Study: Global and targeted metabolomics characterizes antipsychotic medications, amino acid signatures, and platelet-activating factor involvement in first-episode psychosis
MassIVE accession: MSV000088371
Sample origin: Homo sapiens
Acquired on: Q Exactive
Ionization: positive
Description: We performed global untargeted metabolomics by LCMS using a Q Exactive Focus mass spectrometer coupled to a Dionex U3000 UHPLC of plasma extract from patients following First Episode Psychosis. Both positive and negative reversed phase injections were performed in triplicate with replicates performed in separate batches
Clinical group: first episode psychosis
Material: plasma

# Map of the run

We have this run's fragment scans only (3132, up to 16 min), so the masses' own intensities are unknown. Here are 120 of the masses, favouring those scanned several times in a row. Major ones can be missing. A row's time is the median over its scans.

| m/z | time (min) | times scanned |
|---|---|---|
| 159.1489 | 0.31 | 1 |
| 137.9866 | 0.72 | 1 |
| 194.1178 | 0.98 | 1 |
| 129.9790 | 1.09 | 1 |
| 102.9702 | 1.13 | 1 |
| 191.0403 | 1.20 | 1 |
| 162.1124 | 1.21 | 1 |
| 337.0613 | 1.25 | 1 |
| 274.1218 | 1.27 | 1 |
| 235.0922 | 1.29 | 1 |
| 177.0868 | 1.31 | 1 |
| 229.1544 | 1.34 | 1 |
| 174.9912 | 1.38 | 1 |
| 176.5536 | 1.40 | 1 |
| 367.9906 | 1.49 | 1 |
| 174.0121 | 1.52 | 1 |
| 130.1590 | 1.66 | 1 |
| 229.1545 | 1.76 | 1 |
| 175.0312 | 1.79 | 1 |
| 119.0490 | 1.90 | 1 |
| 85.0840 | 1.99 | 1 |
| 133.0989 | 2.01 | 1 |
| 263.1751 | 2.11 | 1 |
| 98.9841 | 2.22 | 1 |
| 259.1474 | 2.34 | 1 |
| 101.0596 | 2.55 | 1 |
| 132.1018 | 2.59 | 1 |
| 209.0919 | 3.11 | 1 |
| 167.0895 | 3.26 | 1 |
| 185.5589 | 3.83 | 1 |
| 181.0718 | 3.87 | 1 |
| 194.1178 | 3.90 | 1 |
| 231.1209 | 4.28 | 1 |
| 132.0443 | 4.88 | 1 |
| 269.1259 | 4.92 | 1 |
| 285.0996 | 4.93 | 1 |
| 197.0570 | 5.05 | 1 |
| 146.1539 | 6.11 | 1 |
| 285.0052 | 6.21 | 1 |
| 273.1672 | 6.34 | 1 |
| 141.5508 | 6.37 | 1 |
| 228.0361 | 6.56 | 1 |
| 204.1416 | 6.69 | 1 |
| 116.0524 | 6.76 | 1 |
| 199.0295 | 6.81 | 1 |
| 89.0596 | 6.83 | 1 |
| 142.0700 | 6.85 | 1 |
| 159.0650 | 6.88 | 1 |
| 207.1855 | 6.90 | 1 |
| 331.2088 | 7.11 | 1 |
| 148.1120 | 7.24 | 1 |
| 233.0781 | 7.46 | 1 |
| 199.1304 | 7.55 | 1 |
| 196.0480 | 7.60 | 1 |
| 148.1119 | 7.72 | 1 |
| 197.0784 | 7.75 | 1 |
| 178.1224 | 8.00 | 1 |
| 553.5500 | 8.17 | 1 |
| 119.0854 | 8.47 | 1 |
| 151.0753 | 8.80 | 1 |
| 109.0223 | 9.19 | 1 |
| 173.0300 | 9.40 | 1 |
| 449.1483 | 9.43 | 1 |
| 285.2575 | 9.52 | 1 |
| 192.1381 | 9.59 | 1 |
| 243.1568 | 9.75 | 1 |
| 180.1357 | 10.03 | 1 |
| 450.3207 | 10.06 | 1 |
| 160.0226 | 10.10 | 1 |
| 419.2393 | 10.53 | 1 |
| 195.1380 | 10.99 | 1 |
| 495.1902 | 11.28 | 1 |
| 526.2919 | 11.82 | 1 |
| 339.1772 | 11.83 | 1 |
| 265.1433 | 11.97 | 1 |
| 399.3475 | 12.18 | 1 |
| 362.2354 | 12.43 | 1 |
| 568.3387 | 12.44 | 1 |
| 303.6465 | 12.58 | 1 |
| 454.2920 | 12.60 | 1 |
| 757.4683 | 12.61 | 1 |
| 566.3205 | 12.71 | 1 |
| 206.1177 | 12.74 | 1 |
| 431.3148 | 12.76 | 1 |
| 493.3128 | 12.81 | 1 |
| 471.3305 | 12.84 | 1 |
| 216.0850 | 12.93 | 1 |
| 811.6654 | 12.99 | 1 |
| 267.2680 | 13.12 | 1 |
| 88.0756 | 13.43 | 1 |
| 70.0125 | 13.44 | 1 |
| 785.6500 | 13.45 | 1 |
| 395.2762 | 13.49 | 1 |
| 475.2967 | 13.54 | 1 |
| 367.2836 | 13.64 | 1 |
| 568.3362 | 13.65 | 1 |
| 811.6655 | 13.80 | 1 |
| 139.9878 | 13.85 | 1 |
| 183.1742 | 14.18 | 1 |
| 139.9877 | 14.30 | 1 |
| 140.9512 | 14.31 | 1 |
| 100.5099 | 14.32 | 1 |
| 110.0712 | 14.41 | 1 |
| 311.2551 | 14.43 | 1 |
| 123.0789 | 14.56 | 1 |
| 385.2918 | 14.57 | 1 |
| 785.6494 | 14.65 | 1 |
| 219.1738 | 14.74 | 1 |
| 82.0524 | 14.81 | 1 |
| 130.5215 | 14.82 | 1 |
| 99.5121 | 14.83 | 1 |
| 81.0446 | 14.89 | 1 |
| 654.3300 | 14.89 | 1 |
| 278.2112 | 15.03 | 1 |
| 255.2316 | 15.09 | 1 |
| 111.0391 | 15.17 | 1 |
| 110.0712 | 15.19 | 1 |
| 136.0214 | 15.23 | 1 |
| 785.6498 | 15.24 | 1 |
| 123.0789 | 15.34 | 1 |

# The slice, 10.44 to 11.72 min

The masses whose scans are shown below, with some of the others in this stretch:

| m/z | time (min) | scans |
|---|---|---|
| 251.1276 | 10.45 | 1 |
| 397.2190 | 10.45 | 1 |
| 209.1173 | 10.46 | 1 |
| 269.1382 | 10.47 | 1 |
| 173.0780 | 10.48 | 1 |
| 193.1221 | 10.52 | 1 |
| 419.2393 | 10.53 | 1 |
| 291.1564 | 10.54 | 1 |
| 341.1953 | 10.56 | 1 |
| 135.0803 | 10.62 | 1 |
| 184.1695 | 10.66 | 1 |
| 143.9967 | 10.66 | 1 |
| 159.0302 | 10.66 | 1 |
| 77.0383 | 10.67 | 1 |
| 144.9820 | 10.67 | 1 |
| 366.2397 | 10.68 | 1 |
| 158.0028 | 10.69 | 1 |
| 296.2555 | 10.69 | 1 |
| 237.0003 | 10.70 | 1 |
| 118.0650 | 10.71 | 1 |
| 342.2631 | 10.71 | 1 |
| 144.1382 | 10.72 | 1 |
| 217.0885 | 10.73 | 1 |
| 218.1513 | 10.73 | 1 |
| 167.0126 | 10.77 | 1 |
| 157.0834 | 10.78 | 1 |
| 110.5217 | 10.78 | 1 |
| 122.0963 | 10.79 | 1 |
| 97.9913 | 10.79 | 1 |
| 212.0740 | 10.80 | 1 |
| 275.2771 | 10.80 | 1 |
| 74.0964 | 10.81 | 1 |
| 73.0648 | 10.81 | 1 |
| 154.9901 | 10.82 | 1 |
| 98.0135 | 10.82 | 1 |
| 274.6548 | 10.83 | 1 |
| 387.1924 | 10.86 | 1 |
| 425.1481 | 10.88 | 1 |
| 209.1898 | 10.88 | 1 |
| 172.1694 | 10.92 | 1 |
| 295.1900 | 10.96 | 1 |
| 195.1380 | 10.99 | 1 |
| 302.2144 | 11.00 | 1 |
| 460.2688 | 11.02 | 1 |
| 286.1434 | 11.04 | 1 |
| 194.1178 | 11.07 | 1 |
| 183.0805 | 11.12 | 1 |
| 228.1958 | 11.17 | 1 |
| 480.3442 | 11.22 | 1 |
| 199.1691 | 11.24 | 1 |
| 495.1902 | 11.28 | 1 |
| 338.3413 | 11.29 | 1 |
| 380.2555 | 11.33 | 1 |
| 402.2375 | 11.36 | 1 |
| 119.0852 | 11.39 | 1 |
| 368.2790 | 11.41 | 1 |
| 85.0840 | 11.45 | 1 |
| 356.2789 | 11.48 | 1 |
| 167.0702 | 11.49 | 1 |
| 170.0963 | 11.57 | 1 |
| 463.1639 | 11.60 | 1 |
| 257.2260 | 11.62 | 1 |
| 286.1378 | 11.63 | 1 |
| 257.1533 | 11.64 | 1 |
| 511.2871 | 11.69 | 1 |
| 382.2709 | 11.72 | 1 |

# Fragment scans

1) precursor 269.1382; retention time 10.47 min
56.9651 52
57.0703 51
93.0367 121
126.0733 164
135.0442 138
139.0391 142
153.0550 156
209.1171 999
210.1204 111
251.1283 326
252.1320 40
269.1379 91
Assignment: The ion is C14H21O5+. Confidence 0.94.
Annotated peaks:
  m/z 269.1379 precursor
  m/z 251.1283 C14H19O4+ loss of H2O
  m/z 209.1171 C12H17O3+ loss of C2H4O2
  m/z 153.0550 C8H9O3+
  m/z 139.0391 C7H7O3+
  m/z 135.0442 C8H7O2+
  m/z 57.0703 C4H9+

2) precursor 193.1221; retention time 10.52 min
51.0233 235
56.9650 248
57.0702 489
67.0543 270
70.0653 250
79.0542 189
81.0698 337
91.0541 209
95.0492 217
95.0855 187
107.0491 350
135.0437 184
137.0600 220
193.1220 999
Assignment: Mass differences fit C4H8 to 137.0600. By mass alone: 137.0600 C8H9O2+, 107.0491 C7H7O+, 95.0855 C7H11+, 95.0492 C6H7O+, 91.0541 C7H7+, 81.0698 C6H9+, 79.0542 C6H7+, 70.0653 C4H8N+, 67.0543 C5H7+, 57.0702 C4H9+, 51.0233 C4H3+. Often a marker: 91.0541 (benzyl or tropylium), 70.0653 (proline immonium); isomers are possible.

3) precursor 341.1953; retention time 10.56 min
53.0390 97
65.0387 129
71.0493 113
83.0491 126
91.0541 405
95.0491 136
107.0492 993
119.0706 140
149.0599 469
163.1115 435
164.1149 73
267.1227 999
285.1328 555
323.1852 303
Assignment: The ion is C18H29O6+. Confidence 1.00.
Annotated peaks:
  m/z 323.1852 C18H27O5+ loss of H2O
  m/z 285.1328 C14H21O6+ loss of C4H8
  m/z 267.1227 C14H19O5+ loss of C4H10O
  m/z 163.1115 C11H15O+
  m/z 149.0599 C9H9O2+
  m/z 119.0706 C5H11O3+
  m/z 107.0492 C7H7O+
  m/z 95.0491 C6H7O+
  m/z 91.0541 C7H7+
  m/z 83.0491 C5H7O+
  m/z 71.0493 C4H7O+
  m/z 65.0387 C5H5+
  m/z 53.0390 C4H5+

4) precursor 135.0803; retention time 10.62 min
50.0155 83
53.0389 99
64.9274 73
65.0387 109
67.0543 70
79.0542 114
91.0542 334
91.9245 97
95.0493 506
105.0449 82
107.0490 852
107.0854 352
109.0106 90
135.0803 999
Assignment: The ion is C9H11O+. Confidence 1.00.
Annotated peaks:
  m/z 135.0803 precursor
  m/z 107.0854 C8H11+ loss of CO
  m/z 107.0490 C7H7O+ loss of C2H4
  m/z 95.0493 C6H7O+ loss of C3H4
  m/z 91.0542 C7H7+ loss of C2H4O
  m/z 79.0542 C6H7+ loss of C3H4O
  m/z 67.0543 C5H7+ loss of C4H4O
  m/z 65.0387 C5H5+ loss of C4H6O
  m/z 53.0389 C4H5+ loss of C5H6O

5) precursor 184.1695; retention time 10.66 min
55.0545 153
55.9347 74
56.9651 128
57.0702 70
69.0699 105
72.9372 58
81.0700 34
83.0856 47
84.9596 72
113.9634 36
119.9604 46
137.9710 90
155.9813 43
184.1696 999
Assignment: Ion C11H22NO+, likely [M+H]+ of C11H21NO; structure open.

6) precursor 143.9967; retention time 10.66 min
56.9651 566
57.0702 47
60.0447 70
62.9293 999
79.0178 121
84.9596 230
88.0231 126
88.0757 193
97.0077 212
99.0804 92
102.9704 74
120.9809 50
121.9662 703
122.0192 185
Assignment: Reads as inorganic or metal-containing ion. Confidence 0.80.

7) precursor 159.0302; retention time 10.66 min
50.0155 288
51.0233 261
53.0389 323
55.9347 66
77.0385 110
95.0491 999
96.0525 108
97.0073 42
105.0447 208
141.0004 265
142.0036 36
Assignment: The ion is C6H8NO2S+. Confidence 0.98. Class: Benzene and substituted derivatives. What was isolated is the M+1 isotope of that ion.

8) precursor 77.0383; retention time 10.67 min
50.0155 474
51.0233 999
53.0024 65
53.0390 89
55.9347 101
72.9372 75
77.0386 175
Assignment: Tentative composition C6H5+. Confidence 0.67.
Annotated peaks:
  m/z 77.0386 precursor
  m/z 51.0233 C4H3+ loss of C2H2
  m/z 50.0155 C4H2+•
Candidates for C6H6O [M+H-H2O]+, with the chance of each:
  Phenol, Oc1ccccc1: 0.40
  other: 0.60

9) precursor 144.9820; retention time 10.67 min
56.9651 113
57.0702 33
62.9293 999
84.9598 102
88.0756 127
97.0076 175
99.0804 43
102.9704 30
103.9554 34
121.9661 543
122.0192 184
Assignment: Reads as inorganic or metal-containing ion. This scan alone may not settle the call. Confidence 0.78.

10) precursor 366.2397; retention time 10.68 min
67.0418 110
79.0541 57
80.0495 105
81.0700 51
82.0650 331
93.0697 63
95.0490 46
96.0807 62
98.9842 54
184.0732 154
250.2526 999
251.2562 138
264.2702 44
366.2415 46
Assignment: The ion is C17H37NO5P+.

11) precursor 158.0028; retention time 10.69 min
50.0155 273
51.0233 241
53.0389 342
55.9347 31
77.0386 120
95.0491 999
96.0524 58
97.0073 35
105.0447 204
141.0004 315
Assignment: Unassigned.

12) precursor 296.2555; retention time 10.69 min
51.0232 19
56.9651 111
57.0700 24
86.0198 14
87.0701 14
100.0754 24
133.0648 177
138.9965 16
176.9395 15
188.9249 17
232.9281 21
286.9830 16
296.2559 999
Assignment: The ion is C16H35NNaO2+. Another ion of the same compound would help confirm this.

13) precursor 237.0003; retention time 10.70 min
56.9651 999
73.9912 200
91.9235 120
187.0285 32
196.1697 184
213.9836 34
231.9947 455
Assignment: Likely calcium adduct ion: CaC8H9N2O2S+. Confidence 0.56.

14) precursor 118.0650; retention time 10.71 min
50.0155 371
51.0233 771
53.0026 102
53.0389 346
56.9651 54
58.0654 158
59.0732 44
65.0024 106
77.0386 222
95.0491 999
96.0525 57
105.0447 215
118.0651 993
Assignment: The ion is C8H8N+. Confidence 0.99.
Annotated peaks:
  m/z 118.0651 precursor
  m/z 77.0386 C6H5+ loss of C2H3N
  m/z 53.0389 C4H5+ loss of C4H3N
  m/z 51.0233 C4H3+ loss of C4H5N
  m/z 50.0155 C4H2+•

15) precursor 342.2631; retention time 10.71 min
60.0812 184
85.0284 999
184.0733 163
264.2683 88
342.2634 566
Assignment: Lipid: CAR 12:1 (C19H35NO4, [M+H]+).
Annotated peaks:
  m/z 342.2634 precursor
  m/z 264.2683 C18H34N+ loss of CH2O4
  m/z 85.0284 C4H5O2+
  m/z 60.0812 C3H10N+

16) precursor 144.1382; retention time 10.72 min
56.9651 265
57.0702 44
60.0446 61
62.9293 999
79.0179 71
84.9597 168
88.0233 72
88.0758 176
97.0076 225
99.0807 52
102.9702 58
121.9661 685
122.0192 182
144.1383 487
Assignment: Ion C8H18NO+, likely [M+H]+ of C8H17NO; structure open. Much of the strong signal is not assigned to this ion.

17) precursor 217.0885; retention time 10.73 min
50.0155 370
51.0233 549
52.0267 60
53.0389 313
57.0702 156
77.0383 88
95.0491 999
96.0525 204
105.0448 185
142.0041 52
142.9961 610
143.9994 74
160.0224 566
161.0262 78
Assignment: By mass alone: 95.0491 C6H7O+, 57.0702 C4H9+, 53.0389 C4H5+, 51.0233 C4H3+.

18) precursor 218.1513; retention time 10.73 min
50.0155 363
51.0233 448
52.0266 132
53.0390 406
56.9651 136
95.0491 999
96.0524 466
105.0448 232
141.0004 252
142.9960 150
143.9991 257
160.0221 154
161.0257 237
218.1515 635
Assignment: By mass alone: 95.0491 C6H7O+, 53.0390 C4H5+, 51.0233 C4H3+.

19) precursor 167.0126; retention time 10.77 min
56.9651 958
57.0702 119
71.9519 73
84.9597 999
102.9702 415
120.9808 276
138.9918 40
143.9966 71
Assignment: Reads as inorganic or metal-containing ion. Confidence 0.80.

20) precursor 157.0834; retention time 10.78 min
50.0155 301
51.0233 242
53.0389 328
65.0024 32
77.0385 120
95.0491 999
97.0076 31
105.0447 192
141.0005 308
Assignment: No annotation.

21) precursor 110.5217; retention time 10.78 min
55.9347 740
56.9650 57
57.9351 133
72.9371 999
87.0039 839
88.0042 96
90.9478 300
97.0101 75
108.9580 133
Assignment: Reads as inorganic or metal-containing ion. Confidence 0.80.

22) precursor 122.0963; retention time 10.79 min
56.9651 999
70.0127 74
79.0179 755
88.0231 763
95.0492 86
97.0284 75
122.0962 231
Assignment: Tentative composition C8H12N+. This spectrum alone may not be enough to confirm it. Much of the strong signal is not assigned to this ion.

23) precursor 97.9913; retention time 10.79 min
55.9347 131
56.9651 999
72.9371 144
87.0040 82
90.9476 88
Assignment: Reads as inorganic or metal-containing ion. Confidence 0.80.

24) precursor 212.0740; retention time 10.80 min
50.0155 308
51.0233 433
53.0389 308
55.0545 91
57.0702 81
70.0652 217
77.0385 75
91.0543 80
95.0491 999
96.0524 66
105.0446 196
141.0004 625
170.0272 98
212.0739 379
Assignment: Tentative composition C10H14NO2S+. Confidence 0.54.
Annotated peaks:
  m/z 212.0739 precursor
  m/z 170.0272 C7H8NO2S+ loss of C3H6
  m/z 141.0004 C6H5O2S+ loss of C4H9N
  m/z 95.0491 C6H7O+
  m/z 91.0543 C7H7+
  m/z 77.0385 C6H5+
  m/z 70.0652 C4H8N+
  m/z 57.0702 C4H9+
  m/z 55.0545 C4H7+
  m/z 53.0389 C4H5+
  m/z 51.0233 C4H3+
  m/z 50.0155 C4H2+•
Candidates for C10H13NO2S [M+H]+, with the chance of each:
  1-(benzenesulfonyl)pyrrolidine, O=S(=O)(c1ccccc1)N1CCCC1: 0.44
  other: 0.56

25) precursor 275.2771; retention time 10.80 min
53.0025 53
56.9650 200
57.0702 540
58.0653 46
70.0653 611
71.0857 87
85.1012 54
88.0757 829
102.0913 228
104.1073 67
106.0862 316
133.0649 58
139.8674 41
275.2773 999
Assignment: Tentative composition C16H36NO2+. What was isolated is the M+1 isotope of that ion. Confidence 0.81.

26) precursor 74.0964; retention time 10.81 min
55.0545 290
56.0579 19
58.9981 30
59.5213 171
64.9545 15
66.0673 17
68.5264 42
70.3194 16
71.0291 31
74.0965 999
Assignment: Tentative composition C4H12N+.

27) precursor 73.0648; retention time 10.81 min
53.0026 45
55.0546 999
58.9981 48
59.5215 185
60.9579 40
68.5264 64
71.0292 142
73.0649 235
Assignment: Ion C4H9O+, likely [M+H]+ of C4H8O; structure open. This scan alone may not settle the call. Confidence 0.89.
Annotated peaks:
  m/z 73.0649 precursor
  m/z 55.0546 C4H7+ loss of H2O
Candidates for C4H8O [M+H]+, with the chance of each:
  2-methylpropanal, CC(C)C=O: 0.19
  Butanone, CCC(C)=O: 0.08
  3-Buten-1-ol, C=CCCO: 0.07
  Cyclobutanol, OC1CCC1: 0.05
  Tetrahydrofuran, C1CCOC1: 0.03
  other: 0.58

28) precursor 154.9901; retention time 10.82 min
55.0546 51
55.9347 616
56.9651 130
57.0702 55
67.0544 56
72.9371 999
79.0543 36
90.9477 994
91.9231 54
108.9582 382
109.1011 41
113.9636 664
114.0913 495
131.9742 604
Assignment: Reads as inorganic or metal-containing ion. Confidence 0.80.

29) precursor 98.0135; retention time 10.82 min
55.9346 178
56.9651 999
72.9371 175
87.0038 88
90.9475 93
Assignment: Reads as inorganic or metal-containing ion. Confidence 0.80.

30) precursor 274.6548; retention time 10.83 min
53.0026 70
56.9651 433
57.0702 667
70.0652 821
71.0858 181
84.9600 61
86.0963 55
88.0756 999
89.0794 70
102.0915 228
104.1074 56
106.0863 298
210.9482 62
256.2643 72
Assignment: By mass alone: 71.0858 C5H11+, 70.0652 C4H8N+, 57.0702 C4H9+. Often a marker: 70.0652 (proline immonium); isomers are possible.

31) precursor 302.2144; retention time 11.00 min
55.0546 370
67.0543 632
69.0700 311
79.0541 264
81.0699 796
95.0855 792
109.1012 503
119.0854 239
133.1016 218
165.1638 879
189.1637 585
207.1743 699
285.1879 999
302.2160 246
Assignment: Tentative composition C16H32NO2S+. Confidence 0.81.
Annotated peaks:
  m/z 302.2160 precursor
  m/z 285.1879 C16H29O2S+ loss of NH3
  m/z 207.1743 C14H23O+
  m/z 189.1637 C14H21+
  m/z 165.1638 C12H21+
  m/z 133.1016 C10H13+
  m/z 119.0854 C9H11+
  m/z 109.1012 C8H13+
  m/z 95.0855 C7H11+
  m/z 81.0699 C6H9+
  m/z 79.0541 C6H7+
  m/z 69.0700 C5H9+
  m/z 67.0543 C5H7+
  m/z 55.0546 C4H7+

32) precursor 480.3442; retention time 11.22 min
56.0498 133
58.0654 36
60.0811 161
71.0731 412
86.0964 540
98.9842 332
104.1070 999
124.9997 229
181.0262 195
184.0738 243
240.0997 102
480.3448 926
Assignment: The ion is C24H51NO6P+. Confidence 1.00. Class: Glycerophospholipids.
Annotated peaks:
  m/z 480.3448 precursor
  m/z 240.0997 C8H19NO5P+
  m/z 184.0738 C5H15NO4P+
  m/z 181.0262 C5H10O5P+
  m/z 124.9997 C2H6O4P+
  m/z 104.1070 C5H14NO+
  m/z 98.9842 H4O4P+
  m/z 86.0964 C5H12N+
  m/z 60.0811 C3H10N+
  m/z 56.0498 C3H6N+

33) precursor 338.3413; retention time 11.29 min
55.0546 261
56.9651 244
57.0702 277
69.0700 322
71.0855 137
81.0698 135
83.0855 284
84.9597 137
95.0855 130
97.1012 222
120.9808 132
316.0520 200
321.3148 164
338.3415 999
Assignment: Ion C22H44NO+, likely [M+H]+ of C22H43NO; structure open. Confidence 0.96. Class: Fatty Acyls.
Annotated peaks:
  m/z 338.3415 precursor
  m/z 321.3148 C22H41O+ loss of NH3
  m/z 97.1012 C7H13+
  m/z 95.0855 C7H11+
  m/z 83.0855 C6H11+
  m/z 81.0698 C6H9+
  m/z 71.0855 C5H11+
  m/z 69.0700 C5H9+
  m/z 57.0702 C4H9+
  m/z 55.0546 C4H7+

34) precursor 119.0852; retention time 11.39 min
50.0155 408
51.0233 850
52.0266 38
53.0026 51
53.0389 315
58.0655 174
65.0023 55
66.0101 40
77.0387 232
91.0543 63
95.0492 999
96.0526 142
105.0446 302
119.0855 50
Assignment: The ion is C9H11+. Confidence 0.98.
Annotated peaks:
  m/z 119.0855 precursor
  m/z 91.0543 C7H7+ loss of C2H4
  m/z 77.0387 C6H5+ loss of C3H6
  m/z 53.0389 C4H5+ loss of C5H6
  m/z 51.0233 C4H3+ loss of C5H8
  m/z 50.0155 C4H2+•

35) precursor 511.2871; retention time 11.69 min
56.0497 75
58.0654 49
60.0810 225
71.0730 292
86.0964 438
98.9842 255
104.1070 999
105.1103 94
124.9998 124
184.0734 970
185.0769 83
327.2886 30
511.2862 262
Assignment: By mass alone: 104.1070 C5H14NO+, 86.0964 C5H12N+, 60.0810 C3H10N+, 56.0497 C3H6N+. Often a marker: 104.1070 (choline); isomers are possible.

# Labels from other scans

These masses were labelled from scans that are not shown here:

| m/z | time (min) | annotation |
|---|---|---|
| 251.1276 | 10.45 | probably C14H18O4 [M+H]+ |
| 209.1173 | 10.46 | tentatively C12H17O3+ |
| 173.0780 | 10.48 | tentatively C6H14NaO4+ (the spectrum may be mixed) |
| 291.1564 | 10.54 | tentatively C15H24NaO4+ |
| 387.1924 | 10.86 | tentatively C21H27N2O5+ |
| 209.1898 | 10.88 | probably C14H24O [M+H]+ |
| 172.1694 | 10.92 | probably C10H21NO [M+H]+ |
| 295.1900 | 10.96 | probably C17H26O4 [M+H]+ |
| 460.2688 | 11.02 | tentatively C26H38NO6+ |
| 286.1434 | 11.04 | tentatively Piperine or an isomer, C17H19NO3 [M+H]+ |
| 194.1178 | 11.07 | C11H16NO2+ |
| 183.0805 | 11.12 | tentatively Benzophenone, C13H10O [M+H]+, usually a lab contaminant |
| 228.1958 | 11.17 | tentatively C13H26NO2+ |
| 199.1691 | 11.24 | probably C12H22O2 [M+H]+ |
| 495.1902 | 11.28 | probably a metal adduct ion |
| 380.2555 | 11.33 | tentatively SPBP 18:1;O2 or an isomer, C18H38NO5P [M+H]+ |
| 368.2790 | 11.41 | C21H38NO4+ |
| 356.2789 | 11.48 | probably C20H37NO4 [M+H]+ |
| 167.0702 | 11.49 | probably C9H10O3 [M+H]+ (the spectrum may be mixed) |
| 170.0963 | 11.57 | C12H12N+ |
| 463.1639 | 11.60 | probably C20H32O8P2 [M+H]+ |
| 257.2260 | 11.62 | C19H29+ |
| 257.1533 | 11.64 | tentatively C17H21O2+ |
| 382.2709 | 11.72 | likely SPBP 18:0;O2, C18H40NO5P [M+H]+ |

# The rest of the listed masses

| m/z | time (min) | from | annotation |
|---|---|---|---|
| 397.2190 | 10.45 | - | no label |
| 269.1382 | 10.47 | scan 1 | C14H21O5+ |
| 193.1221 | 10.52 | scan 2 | no label |
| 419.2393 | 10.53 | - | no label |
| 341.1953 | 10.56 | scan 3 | C18H29O6+ |
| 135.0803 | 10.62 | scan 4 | C9H11O+ |
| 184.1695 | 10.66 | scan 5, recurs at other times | probably C11H21NO [M+H]+ (perhaps background, or a peak's tail) |
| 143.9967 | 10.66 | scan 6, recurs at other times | probably an inorganic or metal-containing ion (perhaps background, or a peak's tail) |
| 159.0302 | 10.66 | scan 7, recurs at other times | perhaps an isotope peak of C6H8NO2S+ (perhaps background, or a peak's tail) |
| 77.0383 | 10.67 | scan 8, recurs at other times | tentatively C6H5+ (perhaps background, or a peak's tail) |
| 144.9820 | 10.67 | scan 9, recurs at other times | probably an inorganic or metal-containing ion (perhaps background, or a peak's tail) |
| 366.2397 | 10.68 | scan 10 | probably C17H37NO5P+ |
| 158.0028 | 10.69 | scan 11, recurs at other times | no label (perhaps background, or a peak's tail) |
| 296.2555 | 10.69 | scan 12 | probably C16H35NNaO2+ |
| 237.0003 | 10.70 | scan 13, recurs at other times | probably a calcium adduct ion (perhaps background, or a peak's tail) |
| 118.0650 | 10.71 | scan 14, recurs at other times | C8H8N+ (perhaps background, or a peak's tail) |
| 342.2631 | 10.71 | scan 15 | CAR 12:1, C19H35NO4 [M+H]+ |
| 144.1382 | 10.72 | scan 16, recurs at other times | probably C8H17NO [M+H]+ (the spectrum may be mixed) (perhaps background, or a peak's tail) |
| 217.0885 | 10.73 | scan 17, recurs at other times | no label (perhaps background, or a peak's tail) |
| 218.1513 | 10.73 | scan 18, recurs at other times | no label (perhaps background, or a peak's tail) |
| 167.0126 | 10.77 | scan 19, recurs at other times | probably an inorganic or metal-containing ion (perhaps background, or a peak's tail) |
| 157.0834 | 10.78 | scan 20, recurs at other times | no label (perhaps background, or a peak's tail) |
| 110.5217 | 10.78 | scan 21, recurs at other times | probably an inorganic or metal-containing ion (perhaps background, or a peak's tail) |
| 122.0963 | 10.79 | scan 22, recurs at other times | tentatively C8H12N+ (the spectrum may be mixed) (perhaps background, or a peak's tail) |
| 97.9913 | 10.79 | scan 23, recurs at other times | probably an inorganic or metal-containing ion (perhaps background, or a peak's tail) |
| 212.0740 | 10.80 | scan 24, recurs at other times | tentatively C10H14NO2S+ (perhaps background, or a peak's tail) |
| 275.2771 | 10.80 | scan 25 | perhaps an isotope peak of C16H36NO2+ |
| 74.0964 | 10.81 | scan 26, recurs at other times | tentatively C4H12N+ (perhaps background, or a peak's tail) |
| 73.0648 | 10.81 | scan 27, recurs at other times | probably C4H8O [M+H]+ (perhaps background, or a peak's tail) |
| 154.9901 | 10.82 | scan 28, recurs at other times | probably an inorganic or metal-containing ion (perhaps background, or a peak's tail) |
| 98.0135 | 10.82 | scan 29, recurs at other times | probably an inorganic or metal-containing ion (perhaps background, or a peak's tail) |
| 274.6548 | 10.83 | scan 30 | no label |
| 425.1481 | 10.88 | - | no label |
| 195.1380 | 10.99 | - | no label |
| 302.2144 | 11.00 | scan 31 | tentatively C16H32NO2S+ |
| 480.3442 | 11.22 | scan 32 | C24H51NO6P+ |
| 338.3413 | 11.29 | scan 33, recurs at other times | probably C22H43NO [M+H]+ (perhaps background, or a peak's tail) |
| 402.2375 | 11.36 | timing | probably [M+Na]+ of the molecule that gives 380.2555 (tentatively SPBP 18:1;O2 or an isomer) |
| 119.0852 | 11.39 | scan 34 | C9H11+ |
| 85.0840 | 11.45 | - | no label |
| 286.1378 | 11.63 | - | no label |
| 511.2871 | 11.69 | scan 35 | no label |

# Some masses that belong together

- At 11.33 min, 2 masses probably come from one molecule, tentatively SPBP 18:1;O2 or an isomer (C18H38NO5P): 380.2555 [M+H]+ and 402.2375 [M+Na]+.